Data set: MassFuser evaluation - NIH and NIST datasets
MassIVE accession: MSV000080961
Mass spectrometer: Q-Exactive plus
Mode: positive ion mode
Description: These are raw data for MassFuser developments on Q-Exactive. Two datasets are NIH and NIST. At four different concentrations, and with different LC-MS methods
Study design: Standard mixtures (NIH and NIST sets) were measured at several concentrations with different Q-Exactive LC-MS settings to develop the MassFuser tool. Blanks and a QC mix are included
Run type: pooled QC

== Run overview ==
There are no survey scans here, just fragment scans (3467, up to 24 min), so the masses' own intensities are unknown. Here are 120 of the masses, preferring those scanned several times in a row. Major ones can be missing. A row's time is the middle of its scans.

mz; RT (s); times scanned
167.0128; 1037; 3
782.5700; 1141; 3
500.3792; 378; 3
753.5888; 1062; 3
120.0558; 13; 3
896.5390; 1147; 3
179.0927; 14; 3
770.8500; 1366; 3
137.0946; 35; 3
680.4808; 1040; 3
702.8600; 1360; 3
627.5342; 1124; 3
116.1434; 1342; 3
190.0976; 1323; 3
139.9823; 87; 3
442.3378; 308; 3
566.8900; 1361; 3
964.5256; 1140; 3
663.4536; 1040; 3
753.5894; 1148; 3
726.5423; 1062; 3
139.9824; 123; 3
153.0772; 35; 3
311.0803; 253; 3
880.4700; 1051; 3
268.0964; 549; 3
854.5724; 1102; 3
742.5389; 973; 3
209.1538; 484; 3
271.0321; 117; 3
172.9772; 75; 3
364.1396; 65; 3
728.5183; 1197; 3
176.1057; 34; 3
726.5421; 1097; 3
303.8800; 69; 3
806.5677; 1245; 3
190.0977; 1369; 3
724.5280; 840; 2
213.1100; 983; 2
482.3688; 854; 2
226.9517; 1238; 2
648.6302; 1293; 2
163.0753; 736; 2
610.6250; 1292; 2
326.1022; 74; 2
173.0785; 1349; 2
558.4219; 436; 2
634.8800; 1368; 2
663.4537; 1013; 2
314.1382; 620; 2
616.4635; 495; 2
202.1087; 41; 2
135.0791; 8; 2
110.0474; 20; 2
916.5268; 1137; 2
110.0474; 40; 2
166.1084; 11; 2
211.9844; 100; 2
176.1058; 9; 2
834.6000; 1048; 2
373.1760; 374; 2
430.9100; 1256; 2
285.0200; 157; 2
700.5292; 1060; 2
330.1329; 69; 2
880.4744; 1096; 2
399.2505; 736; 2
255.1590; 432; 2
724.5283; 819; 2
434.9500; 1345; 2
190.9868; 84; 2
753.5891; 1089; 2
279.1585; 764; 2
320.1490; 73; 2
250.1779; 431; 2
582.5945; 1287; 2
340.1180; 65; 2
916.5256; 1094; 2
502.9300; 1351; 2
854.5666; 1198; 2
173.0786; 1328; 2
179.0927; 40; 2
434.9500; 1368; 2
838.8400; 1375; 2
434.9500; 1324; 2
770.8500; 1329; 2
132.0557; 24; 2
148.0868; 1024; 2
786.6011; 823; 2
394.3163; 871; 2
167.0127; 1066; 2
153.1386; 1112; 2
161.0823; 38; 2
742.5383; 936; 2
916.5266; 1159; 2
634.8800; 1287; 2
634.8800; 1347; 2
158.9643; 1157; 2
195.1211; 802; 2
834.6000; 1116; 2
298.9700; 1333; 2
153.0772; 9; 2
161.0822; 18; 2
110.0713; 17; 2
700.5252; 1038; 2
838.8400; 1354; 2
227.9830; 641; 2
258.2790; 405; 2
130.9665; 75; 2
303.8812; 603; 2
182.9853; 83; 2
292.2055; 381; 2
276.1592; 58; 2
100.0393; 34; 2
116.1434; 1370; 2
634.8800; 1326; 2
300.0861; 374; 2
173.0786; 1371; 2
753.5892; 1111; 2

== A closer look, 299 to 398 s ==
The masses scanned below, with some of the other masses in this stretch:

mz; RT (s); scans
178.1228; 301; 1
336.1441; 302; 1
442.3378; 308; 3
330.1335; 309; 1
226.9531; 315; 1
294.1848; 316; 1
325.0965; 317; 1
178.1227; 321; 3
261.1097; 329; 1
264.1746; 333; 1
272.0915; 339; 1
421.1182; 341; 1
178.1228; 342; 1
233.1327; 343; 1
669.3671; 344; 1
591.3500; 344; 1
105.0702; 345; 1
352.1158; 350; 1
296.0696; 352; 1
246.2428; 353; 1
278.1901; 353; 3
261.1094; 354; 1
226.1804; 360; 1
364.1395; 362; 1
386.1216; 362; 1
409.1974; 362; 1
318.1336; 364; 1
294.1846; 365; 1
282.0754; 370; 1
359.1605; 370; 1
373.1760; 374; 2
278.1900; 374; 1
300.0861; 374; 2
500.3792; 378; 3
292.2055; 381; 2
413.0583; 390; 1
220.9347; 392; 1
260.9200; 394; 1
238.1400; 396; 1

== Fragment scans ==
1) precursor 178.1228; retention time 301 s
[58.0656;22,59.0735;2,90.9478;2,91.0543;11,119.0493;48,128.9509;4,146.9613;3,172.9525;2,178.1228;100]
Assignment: Composition C11H16NO+; not identified further. Confidence 1.00.
Possible structures for C11H16NO [M]+ (probability):
- (3-formylphenyl)methyl-trimethylazanium, C[N+](C)(C)Cc1cccc(C=O)c1: 0.34
- (2-formylphenyl)methyl-trimethylazanium, C[N+](C)(C)Cc1ccccc1C=O: 0.27
- trimethyl(phenacyl)azanium, C[N+](C)(C)CC(=O)c1ccccc1: 0.16
- (4-formylphenyl)methyl-trimethylazanium, C[N+](C)(C)Cc1ccc(C=O)cc1: 0.04
- other: 0.19
Peak assignments:
- 178.1228 precursor
- 119.0493 C8H7O+
- 91.0543 C7H7+
- 58.0656 C3H8N+

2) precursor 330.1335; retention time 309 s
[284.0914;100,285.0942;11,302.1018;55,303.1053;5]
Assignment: Ion C18H20NO5+, likely [M+H]+ of C18H19NO5; structure open. Confidence 0.98.
Peak assignments:
- 302.1018 C16H16NO5+
- 284.0914 C16H14NO4+

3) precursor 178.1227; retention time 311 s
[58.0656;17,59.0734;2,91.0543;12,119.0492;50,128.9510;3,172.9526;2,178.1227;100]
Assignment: Composition C11H16NO+; not identified further. Confidence 1.00.
Possible structures for C11H16NO [M]+ (probability):
- (3-formylphenyl)methyl-trimethylazanium, C[N+](C)(C)Cc1cccc(C=O)c1: 0.34
- (2-formylphenyl)methyl-trimethylazanium, C[N+](C)(C)Cc1ccccc1C=O: 0.27
- trimethyl(phenacyl)azanium, C[N+](C)(C)CC(=O)c1ccccc1: 0.16
- (4-formylphenyl)methyl-trimethylazanium, C[N+](C)(C)Cc1ccc(C=O)cc1: 0.04
- other: 0.19
Peak assignments:
- 178.1227 precursor
- 119.0492 C8H7O+
- 91.0543 C7H7+
- 58.0656 C3H8N+

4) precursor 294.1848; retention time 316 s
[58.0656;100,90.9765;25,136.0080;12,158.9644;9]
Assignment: Formula candidates: C20H24NO+, score 0.65. Top candidate: [M+H]+ of C20H23NO.

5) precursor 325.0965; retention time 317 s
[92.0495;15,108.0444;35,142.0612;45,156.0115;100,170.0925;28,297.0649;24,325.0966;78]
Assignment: Ion C13H17N4O4S+, likely [M+H]+ of C13H16N4O4S; structure open. Confidence 1.00. Class: Benzene and substituted derivatives.
Possible structures for C13H16N4O4S [M+H]+ (probability):
- CCOc1nc(NS(=O)(=O)c2ccc(N)cc2)cc(OC)n1 (in silico): 0.09
- CCOc1cc(NS(=O)(=O)c2ccc(N)cc2)nc(OC)n1 (in silico): 0.05
- CCOc1cc(OC)nc(NS(=O)(=O)c2ccc(N)cc2)n1 (in silico): 0.03
- other: 0.83
Peak assignments:
- 325.0966 precursor
- 297.0649 C11H13N4O4S+
- 170.0925 C7H12N3O2+
- 156.0115 C6H6NO2S+
- 142.0612 C5H8N3O2+
- 108.0444 C6H6NO+
- 92.0495 C6H6N+

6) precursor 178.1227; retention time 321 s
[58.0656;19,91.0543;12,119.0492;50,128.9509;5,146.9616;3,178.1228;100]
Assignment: Composition C11H16NO+; not identified further. Confidence 1.00.
Possible structures for C11H16NO [M]+ (probability):
- (3-formylphenyl)methyl-trimethylazanium, C[N+](C)(C)Cc1cccc(C=O)c1: 0.18
- (2-formylphenyl)methyl-trimethylazanium, C[N+](C)(C)Cc1ccccc1C=O: 0.18
- trimethyl(phenacyl)azanium, C[N+](C)(C)CC(=O)c1ccccc1: 0.16
- (4-formylphenyl)methyl-trimethylazanium, C[N+](C)(C)Cc1ccc(C=O)cc1: 0.04
- other: 0.44
Peak assignments:
- 178.1228 precursor
- 119.0492 C8H7O+
- 91.0543 C7H7+
- 58.0656 C3H8N+

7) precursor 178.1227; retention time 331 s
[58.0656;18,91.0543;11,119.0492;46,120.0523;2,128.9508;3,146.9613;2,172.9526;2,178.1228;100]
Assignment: Composition C11H16NO+; not identified further. Confidence 1.00. Class: Benzene and substituted derivatives.
Possible structures for C11H16NO [M]+ (probability):
- (3-formylphenyl)methyl-trimethylazanium, C[N+](C)(C)Cc1cccc(C=O)c1: 0.18
- (2-formylphenyl)methyl-trimethylazanium, C[N+](C)(C)Cc1ccccc1C=O: 0.18
- trimethyl(phenacyl)azanium, C[N+](C)(C)CC(=O)c1ccccc1: 0.16
- (4-formylphenyl)methyl-trimethylazanium, C[N+](C)(C)Cc1ccc(C=O)cc1: 0.04
- other: 0.44
Peak assignments:
- 178.1228 precursor
- 119.0492 C8H7O+
- 91.0543 C7H7+
- 58.0656 C3H8N+

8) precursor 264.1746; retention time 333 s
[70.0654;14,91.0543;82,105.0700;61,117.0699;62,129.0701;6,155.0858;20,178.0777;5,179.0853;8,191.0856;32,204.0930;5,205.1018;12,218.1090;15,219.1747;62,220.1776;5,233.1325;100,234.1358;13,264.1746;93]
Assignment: Likely Nortriptyline, CNCCC=C1c2ccccc2CCc2ccccc21 (C19H21N, [M+H]+). Confidence 0.74. Class: Dibenzocycloheptenes.
Possible structures for C19H21N [M+H]+ (probability):
- Nortriptyline, CNCCC=C1c2ccccc2CCc2ccccc21: 0.74
- other: 0.26
Peak assignments:
- 264.1746 precursor
- 233.1325 C18H17+
- 218.1090 C17H14+•
- 205.1018 C16H13+ from *C=C1c2ccccc2CCc2ccccc21
- 191.0856 C15H11+
- 179.0853 C14H11+
- 155.0858 C12H11+
- 129.0701 C10H9+
- 117.0699 C9H9+
- 105.0700 C8H9+
- 91.0543 C7H7+ benzyl/tropylium
- 70.0654 C4H8N+

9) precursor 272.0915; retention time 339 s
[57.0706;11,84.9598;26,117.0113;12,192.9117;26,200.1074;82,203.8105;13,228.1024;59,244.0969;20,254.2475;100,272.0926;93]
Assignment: Losses from the precursor: CO to 244.0969, CO2 to 228.1024.

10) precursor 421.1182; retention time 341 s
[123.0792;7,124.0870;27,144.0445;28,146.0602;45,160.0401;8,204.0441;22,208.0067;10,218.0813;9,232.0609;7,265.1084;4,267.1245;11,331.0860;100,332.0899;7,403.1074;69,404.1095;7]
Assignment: Losses from the precursor: H2O to 403.1074. Formula candidates: C18H21N4O6S+, score 0.26.

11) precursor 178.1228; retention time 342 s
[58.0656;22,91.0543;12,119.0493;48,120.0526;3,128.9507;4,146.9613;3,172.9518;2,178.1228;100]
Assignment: Composition C11H16NO+; not identified further. Confidence 1.00. Class: Benzene and substituted derivatives.
Possible structures for C11H16NO [M]+ (probability):
- (3-formylphenyl)methyl-trimethylazanium, C[N+](C)(C)Cc1cccc(C=O)c1: 0.18
- (2-formylphenyl)methyl-trimethylazanium, C[N+](C)(C)Cc1ccccc1C=O: 0.18
- trimethyl(phenacyl)azanium, C[N+](C)(C)CC(=O)c1ccccc1: 0.16
- (4-formylphenyl)methyl-trimethylazanium, C[N+](C)(C)Cc1ccc(C=O)cc1: 0.04
- other: 0.44
Peak assignments:
- 178.1228 precursor
- 119.0493 C8H7O+
- 91.0543 C7H7+
- 58.0656 C3H8N+

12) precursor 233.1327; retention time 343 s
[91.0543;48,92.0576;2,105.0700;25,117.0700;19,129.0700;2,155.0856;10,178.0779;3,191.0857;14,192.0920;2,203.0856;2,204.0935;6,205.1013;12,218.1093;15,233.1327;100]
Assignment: Composition C18H17+; not identified further. Confidence 1.00.
Peak assignments:
- 233.1327 precursor
- 218.1093 C17H14+•
- 205.1013 C16H13+
- 204.0935 C16H12+•
- 203.0856 C16H11+
- 191.0857 C15H11+
- 155.0856 C12H11+
- 129.0700 C10H9+
- 117.0700 C9H9+
- 105.0700 C8H9+
- 91.0543 C7H7+

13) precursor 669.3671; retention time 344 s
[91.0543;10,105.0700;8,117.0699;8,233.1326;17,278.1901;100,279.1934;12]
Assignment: Composition C42H50N2NaO4+; not identified further. Confidence 0.91.
Possible structures for C21H25NO2 [2M+Na]+ (probability):
- CN(C)CCCC1(OC=O)c2ccccc2CCc2ccccc21 (in silico): 0.15
- other: 0.85
Peak assignments:
- 278.1901 C20H24N+
- 233.1326 C18H17+
- 117.0699 C9H9+
- 105.0700 C8H9+
- 91.0543 C7H7+

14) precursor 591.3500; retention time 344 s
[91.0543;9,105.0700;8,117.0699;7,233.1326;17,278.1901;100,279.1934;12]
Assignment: No confident match or formula.

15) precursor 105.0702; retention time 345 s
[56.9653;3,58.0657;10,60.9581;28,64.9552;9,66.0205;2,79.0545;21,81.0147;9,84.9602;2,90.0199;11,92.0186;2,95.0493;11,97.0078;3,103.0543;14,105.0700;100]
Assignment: Composition C8H9+; not identified further.

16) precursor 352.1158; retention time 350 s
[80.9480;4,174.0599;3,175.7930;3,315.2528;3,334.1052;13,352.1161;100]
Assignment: Ion formula probably C18H19NNaO5+. Confidence 0.52.
Peak assignments:
- 352.1161 precursor
- 334.1052 C18H17NNaO4+

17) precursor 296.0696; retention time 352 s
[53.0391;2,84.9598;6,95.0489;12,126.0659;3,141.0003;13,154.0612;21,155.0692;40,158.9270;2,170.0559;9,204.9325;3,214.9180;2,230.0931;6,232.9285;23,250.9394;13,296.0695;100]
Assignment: Ion C12H14N3O4S+, likely [M+H]+ of C12H13N3O4S; structure open. Confidence 0.96. Class: Benzene and substituted derivatives.
Possible structures for C12H13N3O4S [M+H]+ (probability):
- N-(4,6-dimethoxypyrimidin-2-yl)benzenesulfonamide, COc1cc(OC)nc(NS(=O)(=O)c2ccccc2)n1: 0.18
- N-(2,6-dimethoxypyrimidin-4-yl)benzenesulfonamide, COc1cc(NS(=O)(=O)c2ccccc2)nc(OC)n1: 0.15
- other: 0.67
Peak assignments:
- 296.0695 precursor
- 230.0931 C12H12N3O2+
- 170.0559 C6H8N3O3+
- 155.0692 C6H9N3O2+•
- 154.0612 C6H8N3O2+
- 141.0003 C6H5O2S+
- 126.0659 C5H8N3O+
- 95.0489 C6H7O+
- 53.0391 C4H5+

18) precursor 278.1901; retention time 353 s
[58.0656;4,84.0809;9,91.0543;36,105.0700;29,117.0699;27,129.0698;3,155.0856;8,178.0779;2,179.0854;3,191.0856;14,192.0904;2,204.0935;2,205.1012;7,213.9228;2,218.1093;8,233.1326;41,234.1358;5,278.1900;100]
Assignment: Neutral formula C20H23N ([M+H]+); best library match Amitriptyline, SMILES c1ccc2c(c1)C(=CCCN(C)C)c1ccccc1CC2. Compound class: Dibenzocycloheptenes.
Peak assignments:
- 278.1900 precursor
- 233.1326 C18H17+
- 218.1093 C17H14+•
- 205.1012 C16H13+ from *C=C1c2ccccc2CCc2ccccc21
- 191.0856 C15H11+
- 179.0854 C14H11+
- 155.0856 C12H11+
- 129.0698 C10H9+
- 117.0699 C9H9+
- 105.0700 C8H9+
- 91.0543 C7H7+ benzyl/tropylium
- 84.0809 C5H10N+
- 58.0656 C3H8N+ dimethyliminium

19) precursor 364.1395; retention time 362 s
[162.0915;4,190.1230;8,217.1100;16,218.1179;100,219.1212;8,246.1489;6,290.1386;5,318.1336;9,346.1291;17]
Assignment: Ion C18H22NO7+, likely [M+H]+ of C18H21NO7; structure open. Confidence 0.73.
Peak assignments:
- 346.1291 C18H20NO6+
- 318.1336 C17H20NO5+
- 290.1386 C16H20NO4+
- 246.1489 C15H20NO2+
- 218.1179 C13H16NO2+
- 217.1100 C13H15NO2+•
- 190.1230 C12H16NO+
- 162.0915 C10H12NO+

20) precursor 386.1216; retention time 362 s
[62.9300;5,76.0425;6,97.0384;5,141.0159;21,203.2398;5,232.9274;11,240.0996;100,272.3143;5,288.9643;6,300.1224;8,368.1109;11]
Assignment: Elutes with scan 19, and the two masses fit one molecule, C18H21NO7, as [M+H]+ there and [M+Na]+ here. That would make the ion C18H21NNaO7+.
Peak assignments:
- 368.1109 C18H19NNaO6+
- 240.0996 C13H15NNaO2+
- 141.0159 C4H6NaO4+

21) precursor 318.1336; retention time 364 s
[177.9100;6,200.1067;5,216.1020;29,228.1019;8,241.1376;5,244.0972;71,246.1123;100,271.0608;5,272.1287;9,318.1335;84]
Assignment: Ion C17H20NO5+, likely [M+H]+ of C17H19NO5; structure open. Confidence 0.93.
Peak assignments:
- 318.1335 precursor
- 272.1287 C16H18NO3+
- 246.1123 C14H16NO3+
- 244.0972 C14H14NO3+
- 228.1019 C14H14NO2+
- 216.1020 C13H14NO2+
- 200.1067 C13H14NO+

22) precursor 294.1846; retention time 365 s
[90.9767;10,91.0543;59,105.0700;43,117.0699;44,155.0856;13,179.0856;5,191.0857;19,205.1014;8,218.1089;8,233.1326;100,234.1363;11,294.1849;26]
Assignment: Composition C20H24NO+; not identified further. Confidence 1.00. Class: Dibenzocycloheptenes.
Peak assignments:
- 294.1849 precursor
- 233.1326 C18H17+
- 205.1014 C16H13+
- 191.0857 C15H11+
- 179.0856 C14H11+
- 155.0856 C12H11+
- 117.0699 C9H9+
- 105.0700 C8H9+
- 91.0543 C7H7+

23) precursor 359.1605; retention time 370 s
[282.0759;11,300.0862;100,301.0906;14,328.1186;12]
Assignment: Ion formula probably C19H23N2O5+. Confidence 0.51.
Peak assignments:
- 328.1186 C18H18NO5+
- 300.0862 C16H14NO5+
- 282.0759 C16H12NO4+

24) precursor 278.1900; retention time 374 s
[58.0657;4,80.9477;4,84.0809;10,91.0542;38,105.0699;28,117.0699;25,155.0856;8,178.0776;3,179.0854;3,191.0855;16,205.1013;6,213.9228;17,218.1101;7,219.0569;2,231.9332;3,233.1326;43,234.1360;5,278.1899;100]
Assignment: Composition C20H24N+; not identified further. Confidence 1.00. Class: Dibenzocycloheptenes.
Peak assignments:
- 278.1899 precursor
- 233.1326 C18H17+
- 218.1101 C17H14+•
- 205.1013 C16H13+
- 191.0855 C15H11+
- 179.0854 C14H11+
- 155.0856 C12H11+
- 117.0699 C9H9+
- 105.0699 C8H9+
- 91.0542 C7H7+
- 84.0809 C5H10N+
- 58.0657 C3H8N+

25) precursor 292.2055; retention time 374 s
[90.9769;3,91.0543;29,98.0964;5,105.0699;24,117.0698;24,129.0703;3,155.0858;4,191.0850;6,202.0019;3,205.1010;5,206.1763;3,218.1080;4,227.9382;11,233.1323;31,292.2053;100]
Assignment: Ion C21H26N+, likely [M+H]+ of C21H25N; structure open. Confidence 0.97. Class: Dibenzocycloheptenes.
Possible structures (probability):
- CCN(C)CCC=C1c2ccccc2CCc2ccccc21 as [M+H]+: 0.44
- CC(C)NCCC=C1c2ccccc2CCc2ccccc21 as [M+H]+: 0.17
- C[N+](C)(C)CCC=C1c2ccccc2CCc2ccccc21 as [M]+: 0.06
- other: 0.33
Peak assignments:
- 292.2053 precursor
- 233.1323 C18H17+
- 218.1080 C17H14+•
- 205.1010 C16H13+
- 191.0850 C15H11+
- 155.0858 C12H11+
- 129.0703 C10H9+
- 117.0698 C9H9+
- 105.0699 C8H9+
- 98.0964 C6H12N+
- 91.0543 C7H7+

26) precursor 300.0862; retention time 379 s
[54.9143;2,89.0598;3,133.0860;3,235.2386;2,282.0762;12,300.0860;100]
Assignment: The ion is best explained as C16H14NO5+.
Peak assignments:
- 300.0860 precursor
- 282.0762 C16H12NO4+

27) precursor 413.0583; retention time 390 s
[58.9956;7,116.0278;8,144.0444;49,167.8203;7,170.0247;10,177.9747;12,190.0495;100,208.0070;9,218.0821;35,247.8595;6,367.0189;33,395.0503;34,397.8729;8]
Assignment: Formula candidates: C15H17N4O6S2+, score 0.18.

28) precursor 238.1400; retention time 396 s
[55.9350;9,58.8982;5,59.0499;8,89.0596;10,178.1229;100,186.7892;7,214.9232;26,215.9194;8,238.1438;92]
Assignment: No confident match or formula.

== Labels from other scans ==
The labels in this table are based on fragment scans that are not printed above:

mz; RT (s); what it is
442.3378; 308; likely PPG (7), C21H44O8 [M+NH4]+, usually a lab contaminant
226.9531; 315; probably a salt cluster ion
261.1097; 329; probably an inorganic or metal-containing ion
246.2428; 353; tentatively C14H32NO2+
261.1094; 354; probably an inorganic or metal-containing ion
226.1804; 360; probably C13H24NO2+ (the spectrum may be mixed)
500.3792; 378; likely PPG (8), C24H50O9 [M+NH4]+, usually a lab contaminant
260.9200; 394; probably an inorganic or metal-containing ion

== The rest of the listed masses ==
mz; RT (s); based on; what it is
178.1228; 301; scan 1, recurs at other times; C11H16NO+ (perhaps background, or a peak's tail)
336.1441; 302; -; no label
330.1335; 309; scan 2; probably C18H19NO5 [M+H]+
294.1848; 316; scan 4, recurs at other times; no label (perhaps background, or a peak's tail)
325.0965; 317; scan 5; probably C13H16N4O4S [M+H]+
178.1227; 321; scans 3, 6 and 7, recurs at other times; C11H16NO+ (perhaps background, or a peak's tail)
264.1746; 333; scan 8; likely Nortriptyline, C19H21N [M+H]+
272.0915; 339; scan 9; no label
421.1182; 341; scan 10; no label
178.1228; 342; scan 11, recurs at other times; C11H16NO+ (perhaps background, or a peak's tail)
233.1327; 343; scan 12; C18H17+
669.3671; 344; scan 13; C42H50N2NaO4+
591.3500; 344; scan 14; no label
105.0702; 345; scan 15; probably C8H9+
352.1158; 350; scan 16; tentatively C18H19NNaO5+
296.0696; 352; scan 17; probably C12H13N3O4S [M+H]+
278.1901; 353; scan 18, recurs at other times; putatively Amitriptyline, C20H23N [M+H]+ (perhaps background, or a peak's tail)
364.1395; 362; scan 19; probably C18H21NO7 [M+H]+
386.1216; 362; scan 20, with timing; probably [M+Na]+ of the molecule that gives 364.1395 (C18H21NO7)
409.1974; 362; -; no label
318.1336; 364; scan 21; probably C17H19NO5 [M+H]+
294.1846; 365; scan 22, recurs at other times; C20H24NO+ (perhaps background, or a peak's tail)
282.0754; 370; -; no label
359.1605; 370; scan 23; tentatively C19H23N2O5+
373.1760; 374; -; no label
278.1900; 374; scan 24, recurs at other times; C20H24N+ (perhaps background, or a peak's tail)
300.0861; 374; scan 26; C16H14NO5+
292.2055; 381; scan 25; probably C21H25N [M+H]+
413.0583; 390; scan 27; no label
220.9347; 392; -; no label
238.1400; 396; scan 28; no label

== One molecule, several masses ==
- At 362 s, 2 masses probably come from one molecule, C18H21NO7: 364.1395 [M+H]+ and 386.1216 [M+Na]+.